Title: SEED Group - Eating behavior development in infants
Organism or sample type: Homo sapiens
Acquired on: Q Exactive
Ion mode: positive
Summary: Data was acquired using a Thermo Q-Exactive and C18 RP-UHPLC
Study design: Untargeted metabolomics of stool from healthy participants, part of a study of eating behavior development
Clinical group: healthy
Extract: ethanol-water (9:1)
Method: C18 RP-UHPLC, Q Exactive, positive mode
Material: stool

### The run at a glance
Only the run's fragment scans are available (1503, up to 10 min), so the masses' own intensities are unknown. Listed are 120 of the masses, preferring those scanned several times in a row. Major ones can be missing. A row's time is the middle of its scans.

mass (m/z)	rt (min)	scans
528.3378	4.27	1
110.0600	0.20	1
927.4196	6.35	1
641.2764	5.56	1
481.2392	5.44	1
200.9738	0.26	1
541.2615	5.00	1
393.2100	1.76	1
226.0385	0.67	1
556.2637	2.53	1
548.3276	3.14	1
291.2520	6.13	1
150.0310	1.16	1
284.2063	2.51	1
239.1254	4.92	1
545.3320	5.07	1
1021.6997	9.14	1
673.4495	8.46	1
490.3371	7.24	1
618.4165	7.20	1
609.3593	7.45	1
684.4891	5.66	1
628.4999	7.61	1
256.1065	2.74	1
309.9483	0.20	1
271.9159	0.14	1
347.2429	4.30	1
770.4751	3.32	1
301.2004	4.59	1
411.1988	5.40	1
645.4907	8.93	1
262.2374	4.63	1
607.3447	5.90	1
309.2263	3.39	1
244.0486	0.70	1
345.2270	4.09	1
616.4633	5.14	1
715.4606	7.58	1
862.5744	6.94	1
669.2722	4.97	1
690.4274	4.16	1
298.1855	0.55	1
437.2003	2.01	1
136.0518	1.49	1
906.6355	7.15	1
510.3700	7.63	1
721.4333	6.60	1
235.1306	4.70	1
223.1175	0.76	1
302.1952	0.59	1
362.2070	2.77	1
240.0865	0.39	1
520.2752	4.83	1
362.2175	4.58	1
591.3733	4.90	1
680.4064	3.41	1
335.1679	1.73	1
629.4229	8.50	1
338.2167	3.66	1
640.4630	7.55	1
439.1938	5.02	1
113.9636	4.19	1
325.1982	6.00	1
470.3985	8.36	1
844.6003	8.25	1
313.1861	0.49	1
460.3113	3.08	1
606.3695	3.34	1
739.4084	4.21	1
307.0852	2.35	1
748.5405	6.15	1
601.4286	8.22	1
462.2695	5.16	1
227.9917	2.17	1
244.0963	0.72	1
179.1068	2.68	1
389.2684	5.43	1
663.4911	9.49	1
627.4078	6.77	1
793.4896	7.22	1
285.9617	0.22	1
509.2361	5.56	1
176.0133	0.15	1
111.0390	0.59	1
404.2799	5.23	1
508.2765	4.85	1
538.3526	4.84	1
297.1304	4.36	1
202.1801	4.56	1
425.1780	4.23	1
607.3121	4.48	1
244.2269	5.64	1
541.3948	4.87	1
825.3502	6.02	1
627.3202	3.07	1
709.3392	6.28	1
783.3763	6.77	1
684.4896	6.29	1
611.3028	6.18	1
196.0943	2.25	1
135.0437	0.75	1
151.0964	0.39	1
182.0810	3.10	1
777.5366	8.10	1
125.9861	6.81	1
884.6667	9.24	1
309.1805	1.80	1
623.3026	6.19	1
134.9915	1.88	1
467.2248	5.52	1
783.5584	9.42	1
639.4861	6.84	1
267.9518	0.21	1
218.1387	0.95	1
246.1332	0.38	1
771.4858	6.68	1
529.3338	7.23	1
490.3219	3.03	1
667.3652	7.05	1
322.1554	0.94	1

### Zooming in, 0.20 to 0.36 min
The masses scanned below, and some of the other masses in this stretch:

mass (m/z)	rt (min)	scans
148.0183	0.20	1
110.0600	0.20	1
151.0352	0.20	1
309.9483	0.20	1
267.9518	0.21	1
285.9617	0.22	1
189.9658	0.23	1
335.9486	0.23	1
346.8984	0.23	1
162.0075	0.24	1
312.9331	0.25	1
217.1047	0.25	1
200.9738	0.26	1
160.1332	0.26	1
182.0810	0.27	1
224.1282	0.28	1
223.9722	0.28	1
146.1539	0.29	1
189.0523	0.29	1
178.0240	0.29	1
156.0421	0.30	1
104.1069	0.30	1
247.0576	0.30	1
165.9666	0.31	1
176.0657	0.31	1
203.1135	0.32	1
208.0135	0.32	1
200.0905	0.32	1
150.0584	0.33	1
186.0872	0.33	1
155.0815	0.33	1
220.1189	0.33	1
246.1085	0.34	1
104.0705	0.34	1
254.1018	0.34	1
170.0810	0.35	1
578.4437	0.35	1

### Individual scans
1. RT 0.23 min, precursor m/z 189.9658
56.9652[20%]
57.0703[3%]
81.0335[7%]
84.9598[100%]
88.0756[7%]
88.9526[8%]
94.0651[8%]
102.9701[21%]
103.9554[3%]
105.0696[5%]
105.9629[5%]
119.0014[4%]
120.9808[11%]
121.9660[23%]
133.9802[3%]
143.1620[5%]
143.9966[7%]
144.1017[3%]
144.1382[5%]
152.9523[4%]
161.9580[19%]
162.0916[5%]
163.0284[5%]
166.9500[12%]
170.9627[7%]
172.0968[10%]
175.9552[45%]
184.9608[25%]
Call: Likely inorganic or metal-containing ion.

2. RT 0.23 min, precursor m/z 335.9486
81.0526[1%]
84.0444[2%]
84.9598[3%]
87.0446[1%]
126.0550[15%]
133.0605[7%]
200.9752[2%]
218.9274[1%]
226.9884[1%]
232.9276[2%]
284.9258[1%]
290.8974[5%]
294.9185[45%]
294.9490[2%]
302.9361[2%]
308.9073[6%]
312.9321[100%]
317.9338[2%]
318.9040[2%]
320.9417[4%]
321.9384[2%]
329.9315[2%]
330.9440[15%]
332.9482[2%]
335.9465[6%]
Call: Likely inorganic or metal-containing ion.

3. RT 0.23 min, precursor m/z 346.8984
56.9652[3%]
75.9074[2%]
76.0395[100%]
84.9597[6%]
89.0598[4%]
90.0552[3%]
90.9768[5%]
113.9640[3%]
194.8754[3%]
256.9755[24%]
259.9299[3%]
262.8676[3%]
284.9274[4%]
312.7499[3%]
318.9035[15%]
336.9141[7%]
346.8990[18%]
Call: Likely inorganic or metal-containing ion.

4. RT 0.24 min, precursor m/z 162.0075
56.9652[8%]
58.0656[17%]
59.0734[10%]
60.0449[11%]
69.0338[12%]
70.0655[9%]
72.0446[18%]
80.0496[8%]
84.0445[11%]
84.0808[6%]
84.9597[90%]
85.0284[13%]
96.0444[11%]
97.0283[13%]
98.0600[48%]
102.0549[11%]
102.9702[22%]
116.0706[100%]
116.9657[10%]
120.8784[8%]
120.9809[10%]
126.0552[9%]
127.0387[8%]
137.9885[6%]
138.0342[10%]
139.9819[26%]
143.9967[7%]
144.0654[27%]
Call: Likely inorganic or metal-containing ion. A better scan would help confirm this.

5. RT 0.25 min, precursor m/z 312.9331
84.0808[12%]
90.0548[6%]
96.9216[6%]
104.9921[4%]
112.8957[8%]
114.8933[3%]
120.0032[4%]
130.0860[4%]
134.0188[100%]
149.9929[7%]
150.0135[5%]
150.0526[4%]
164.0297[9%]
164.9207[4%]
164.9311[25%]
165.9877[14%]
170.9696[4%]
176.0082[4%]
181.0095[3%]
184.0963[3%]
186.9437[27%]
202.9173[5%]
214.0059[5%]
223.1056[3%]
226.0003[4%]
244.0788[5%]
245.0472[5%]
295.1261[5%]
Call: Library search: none. No formula scored well. Fragments with one fitting formula: 90.0548 C3H8NO2+, 84.0808 C5H10N+.

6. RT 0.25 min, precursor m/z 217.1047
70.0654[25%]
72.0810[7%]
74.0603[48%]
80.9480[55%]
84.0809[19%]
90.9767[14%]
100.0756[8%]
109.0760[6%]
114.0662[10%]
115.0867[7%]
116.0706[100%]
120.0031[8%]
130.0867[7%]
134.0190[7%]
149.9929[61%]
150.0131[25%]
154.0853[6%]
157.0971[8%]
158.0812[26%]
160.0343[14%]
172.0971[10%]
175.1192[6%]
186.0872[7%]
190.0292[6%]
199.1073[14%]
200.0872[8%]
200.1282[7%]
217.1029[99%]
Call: Likely inorganic or metal-containing ion. A better scan would help confirm this.

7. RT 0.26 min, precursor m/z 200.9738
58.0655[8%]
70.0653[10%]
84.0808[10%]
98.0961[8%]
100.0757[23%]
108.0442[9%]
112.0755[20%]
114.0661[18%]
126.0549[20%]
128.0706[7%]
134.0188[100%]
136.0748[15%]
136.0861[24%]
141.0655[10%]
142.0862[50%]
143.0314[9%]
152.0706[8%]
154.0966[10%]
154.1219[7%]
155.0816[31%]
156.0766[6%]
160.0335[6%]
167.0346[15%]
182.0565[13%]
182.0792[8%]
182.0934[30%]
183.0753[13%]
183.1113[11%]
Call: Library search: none. No formula scored well.

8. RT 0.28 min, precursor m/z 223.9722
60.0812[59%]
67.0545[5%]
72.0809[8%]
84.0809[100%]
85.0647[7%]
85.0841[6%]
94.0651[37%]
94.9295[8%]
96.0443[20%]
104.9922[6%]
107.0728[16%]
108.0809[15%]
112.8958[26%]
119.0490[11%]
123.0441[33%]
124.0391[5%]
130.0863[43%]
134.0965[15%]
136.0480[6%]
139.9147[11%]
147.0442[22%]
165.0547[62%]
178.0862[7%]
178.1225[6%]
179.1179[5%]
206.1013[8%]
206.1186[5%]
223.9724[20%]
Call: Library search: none. No formula scored well.

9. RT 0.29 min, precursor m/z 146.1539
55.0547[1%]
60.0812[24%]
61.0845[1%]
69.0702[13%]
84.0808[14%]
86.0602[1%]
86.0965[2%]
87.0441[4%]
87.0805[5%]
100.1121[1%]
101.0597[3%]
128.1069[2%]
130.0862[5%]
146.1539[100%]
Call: Ion formula C8H20NO+; adduct and structure open.
Ranked candidates for C8H20NO [M]+:
2-hydroxypentyl(trimethyl)azanium, CCCC(O)C[N+](C)(C)C: 28%
(3-hydroxy-2-methylbutyl)-trimethylazanium, CC(O)C(C)C[N+](C)(C)C: 17%
5-hydroxypentyl(trimethyl)azanium, C[N+](C)(C)CCCCCO: 9%
none of these: 46%
Peaks:
60.0812: C3H10N+ loss of C5H10O
69.0702: C5H9+
84.0808: C5H10N+
86.0965: C5H12N+ loss of C3H8O
87.0805: C5H11O+ loss of C3H9N
100.1121: C6H14N+ loss of C2H6O
146.1539: C8H20NO+ (precursor)

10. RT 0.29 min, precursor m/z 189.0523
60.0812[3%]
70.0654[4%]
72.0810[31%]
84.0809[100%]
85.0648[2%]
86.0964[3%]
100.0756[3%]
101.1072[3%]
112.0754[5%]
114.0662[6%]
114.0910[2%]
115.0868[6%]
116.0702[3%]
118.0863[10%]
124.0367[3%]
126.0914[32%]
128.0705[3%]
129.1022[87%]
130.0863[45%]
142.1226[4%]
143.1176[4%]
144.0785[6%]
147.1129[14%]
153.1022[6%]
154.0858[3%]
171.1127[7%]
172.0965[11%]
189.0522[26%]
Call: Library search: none. No formula scored well. Fragments with one fitting formula: 114.0662 C4H8N3O+, 84.0809 C5H10N+, 72.0810 C4H10N+. Often a marker: 84.0809 (lysine or pipecolate immonium); isomers are possible.

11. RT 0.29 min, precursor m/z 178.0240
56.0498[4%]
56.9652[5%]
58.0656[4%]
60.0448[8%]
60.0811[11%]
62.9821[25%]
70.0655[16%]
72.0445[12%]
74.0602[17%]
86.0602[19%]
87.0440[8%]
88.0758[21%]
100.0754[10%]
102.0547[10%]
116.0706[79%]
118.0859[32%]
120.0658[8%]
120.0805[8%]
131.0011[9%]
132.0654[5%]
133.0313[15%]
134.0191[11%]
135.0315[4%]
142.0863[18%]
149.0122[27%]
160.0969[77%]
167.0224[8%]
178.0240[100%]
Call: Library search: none. No formula scored well.

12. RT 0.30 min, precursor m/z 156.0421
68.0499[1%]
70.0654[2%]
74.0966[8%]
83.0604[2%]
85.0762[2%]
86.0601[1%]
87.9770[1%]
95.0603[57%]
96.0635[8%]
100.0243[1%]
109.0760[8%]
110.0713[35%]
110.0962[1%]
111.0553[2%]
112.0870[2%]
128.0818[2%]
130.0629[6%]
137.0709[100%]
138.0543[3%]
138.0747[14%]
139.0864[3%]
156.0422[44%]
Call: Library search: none. No formula scored well.

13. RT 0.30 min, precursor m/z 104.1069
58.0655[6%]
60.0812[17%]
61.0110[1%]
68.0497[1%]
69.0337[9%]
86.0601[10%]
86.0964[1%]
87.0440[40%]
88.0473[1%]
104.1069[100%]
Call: Ion formula C5H14NO+; adduct and structure open.

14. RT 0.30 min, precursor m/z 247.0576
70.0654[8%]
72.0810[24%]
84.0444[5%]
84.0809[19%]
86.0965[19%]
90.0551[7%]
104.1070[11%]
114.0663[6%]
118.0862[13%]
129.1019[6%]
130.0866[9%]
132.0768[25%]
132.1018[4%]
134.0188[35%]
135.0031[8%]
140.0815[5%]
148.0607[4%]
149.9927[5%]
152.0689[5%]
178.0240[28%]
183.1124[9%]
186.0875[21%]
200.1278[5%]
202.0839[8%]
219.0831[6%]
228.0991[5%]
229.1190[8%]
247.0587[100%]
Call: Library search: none. No formula scored well. Fragments with one fitting formula: 140.0815 C6H10N3O+, 130.0866 C6H12NO2+, 118.0862 C5H12NO2+, 90.0551 C3H8NO2+, 86.0965 C5H12N+, 84.0809 C5H10N+, 84.0444 C4H6NO+, 72.0810 C4H10N+, 70.0654 C4H8N+. Often a marker: 84.0809 (lysine or pipecolate immonium), 70.0654 (proline immonium); isomers are possible.

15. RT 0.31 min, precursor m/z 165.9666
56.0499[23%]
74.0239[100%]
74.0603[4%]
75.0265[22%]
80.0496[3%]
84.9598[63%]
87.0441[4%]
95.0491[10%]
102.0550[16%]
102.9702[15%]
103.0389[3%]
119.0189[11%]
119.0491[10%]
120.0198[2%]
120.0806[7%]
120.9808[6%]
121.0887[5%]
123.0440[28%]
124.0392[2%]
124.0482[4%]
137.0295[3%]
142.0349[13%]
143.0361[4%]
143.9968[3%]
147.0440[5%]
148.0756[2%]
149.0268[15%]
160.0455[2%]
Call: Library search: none. No formula scored well.

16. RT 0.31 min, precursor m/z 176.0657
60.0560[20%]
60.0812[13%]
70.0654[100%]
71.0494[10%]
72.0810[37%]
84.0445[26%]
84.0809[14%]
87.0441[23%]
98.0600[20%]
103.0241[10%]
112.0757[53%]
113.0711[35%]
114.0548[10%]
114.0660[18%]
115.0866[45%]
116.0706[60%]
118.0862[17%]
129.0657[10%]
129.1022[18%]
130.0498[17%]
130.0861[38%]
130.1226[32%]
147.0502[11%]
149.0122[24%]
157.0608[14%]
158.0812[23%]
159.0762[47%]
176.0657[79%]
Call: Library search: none. No formula scored well. Fragments with one fitting formula: 130.0498 C5H8NO3+, 129.0657 C5H9N2O2+, 114.0660 C4H8N3O+, 113.0711 C5H9N2O+, 98.0600 C5H8NO+.

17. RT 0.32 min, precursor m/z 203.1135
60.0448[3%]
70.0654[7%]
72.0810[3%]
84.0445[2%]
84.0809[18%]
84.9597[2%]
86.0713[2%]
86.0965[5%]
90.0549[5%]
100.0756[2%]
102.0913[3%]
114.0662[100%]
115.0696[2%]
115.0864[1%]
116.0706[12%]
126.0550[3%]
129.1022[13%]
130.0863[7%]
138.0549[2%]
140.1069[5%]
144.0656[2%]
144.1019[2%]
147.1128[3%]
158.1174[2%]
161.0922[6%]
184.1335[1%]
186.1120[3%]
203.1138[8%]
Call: Ion formula C7H15N4O3+; adduct and structure open. Class: Carboxylic acids and derivatives.
Peaks:
70.0654: C4H8N+
84.0809: C5H10N+
86.0965: C5H12N+
90.0549: C3H8NO2+
114.0662: C4H8N3O+ loss of C3H7NO2
129.1022: C6H13N2O+ loss of CH2N2O2
130.0863: C6H12NO2+ loss of CH3N3O
161.0922: C6H13N2O3+ loss of CH2N2
203.1138: C7H15N4O3+ (precursor)

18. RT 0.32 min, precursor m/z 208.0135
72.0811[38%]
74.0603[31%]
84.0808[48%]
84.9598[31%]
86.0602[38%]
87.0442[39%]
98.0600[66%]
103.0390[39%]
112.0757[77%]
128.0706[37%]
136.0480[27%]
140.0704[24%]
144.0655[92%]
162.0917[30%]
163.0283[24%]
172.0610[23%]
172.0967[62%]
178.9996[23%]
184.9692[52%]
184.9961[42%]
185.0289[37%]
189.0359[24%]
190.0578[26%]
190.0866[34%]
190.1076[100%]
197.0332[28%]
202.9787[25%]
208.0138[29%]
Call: Likely inorganic or metal-containing ion. A better scan would help confirm this.

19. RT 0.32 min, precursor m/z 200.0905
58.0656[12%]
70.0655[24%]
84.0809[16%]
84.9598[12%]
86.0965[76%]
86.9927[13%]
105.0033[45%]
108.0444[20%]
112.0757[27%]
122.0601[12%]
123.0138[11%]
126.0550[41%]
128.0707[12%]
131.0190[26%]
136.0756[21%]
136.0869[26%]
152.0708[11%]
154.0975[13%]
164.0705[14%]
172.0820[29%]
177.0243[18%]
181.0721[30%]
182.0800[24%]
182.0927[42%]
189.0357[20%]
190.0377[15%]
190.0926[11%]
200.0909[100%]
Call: Ion formula C9H14NO4+; adduct and structure open. A better scan would help confirm this.

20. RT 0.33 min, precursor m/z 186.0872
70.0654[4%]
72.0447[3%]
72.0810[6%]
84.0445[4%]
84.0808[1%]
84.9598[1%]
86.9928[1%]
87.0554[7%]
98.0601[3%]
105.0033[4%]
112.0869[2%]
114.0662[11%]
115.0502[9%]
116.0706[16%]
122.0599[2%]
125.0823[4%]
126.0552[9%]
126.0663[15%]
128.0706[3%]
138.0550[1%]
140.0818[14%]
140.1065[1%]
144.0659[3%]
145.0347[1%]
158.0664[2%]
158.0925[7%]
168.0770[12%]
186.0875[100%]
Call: Ion formula C7H12N3O3+; adduct and structure open. A better scan would help confirm this.
Peaks:
70.0654: C4H8N+
72.0447: C3H6NO+
72.0810: C4H10N+
84.0445: C4H6NO+
84.0808: C5H10N+
87.0554: C3H7N2O+ loss of C4H5NO2
98.0601: C5H8NO+ loss of C2H4N2O2
112.0869: C5H10N3+ loss of C2H2O3
114.0662: C4H8N3O+ loss of C3H4O2
115.0502: C4H7N2O2+ loss of C3H5NO
116.0706: C5H10NO2+ loss of C2H2N2O
126.0552: C6H8NO2+ loss of CH4N2O
126.0663: C5H8N3O+ loss of C2H4O2
140.0818: C6H10N3O+ loss of CH2O2
144.0659: C6H10NO3+ loss of CH2N2
158.0925: C6H12N3O2+ loss of CO
168.0770: C7H10N3O2+ loss of H2O
186.0875: C7H12N3O3+ (precursor)

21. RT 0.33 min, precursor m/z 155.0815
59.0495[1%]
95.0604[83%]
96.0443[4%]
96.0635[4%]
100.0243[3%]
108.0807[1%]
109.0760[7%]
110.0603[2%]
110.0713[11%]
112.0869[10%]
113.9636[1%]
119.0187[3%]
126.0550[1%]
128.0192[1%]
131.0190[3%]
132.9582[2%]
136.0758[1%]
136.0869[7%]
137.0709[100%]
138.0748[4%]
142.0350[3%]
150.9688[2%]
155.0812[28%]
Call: Likely formula C7H10N2O2 ([M+H]+, ion C7H11N2O2+).
Ranked candidates for C7H10N2O2 [M+H]+:
3-(1-methylimidazol-4-yl)propanoic acid, Cn1cnc(CCC(=O)O)c1: 10%
none of these: 90%
Peaks:
95.0604: C5H7N2+ loss of C2H4O2
109.0760: C6H9N2+ loss of CH2O2
137.0709: C7H9N2O+ loss of H2O
155.0812: C7H11N2O2+ (precursor)

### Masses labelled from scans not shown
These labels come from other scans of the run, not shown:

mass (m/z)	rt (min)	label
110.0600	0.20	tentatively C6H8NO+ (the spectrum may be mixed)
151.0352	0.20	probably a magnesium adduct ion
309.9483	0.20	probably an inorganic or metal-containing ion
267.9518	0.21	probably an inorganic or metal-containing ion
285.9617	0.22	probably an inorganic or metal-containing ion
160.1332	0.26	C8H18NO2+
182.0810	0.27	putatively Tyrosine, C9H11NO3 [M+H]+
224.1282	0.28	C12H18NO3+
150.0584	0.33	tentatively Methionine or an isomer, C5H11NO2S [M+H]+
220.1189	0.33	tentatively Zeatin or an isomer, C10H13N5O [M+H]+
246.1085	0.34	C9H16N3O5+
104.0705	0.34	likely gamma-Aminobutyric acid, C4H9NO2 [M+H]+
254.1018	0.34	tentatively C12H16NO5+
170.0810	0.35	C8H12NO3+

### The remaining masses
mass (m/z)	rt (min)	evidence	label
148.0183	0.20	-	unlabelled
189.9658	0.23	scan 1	probably an inorganic or metal-containing ion
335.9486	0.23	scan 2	probably an inorganic or metal-containing ion
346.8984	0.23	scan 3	probably an inorganic or metal-containing ion
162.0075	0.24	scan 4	probably an inorganic or metal-containing ion
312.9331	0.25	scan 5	unlabelled
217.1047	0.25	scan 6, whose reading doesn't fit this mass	unlabelled
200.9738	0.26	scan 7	unlabelled
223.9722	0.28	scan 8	unlabelled
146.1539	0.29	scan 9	C8H20NO+
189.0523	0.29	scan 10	unlabelled
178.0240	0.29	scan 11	unlabelled
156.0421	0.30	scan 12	unlabelled
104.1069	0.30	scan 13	probably C5H14NO+
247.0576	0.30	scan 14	unlabelled
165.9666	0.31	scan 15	unlabelled
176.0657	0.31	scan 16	unlabelled
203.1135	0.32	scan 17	C7H15N4O3+
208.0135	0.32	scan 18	probably an inorganic or metal-containing ion
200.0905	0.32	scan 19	probably C9H14NO4+
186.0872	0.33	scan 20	probably C7H12N3O3+
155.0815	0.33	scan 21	probably C7H10N2O2 [M+H]+
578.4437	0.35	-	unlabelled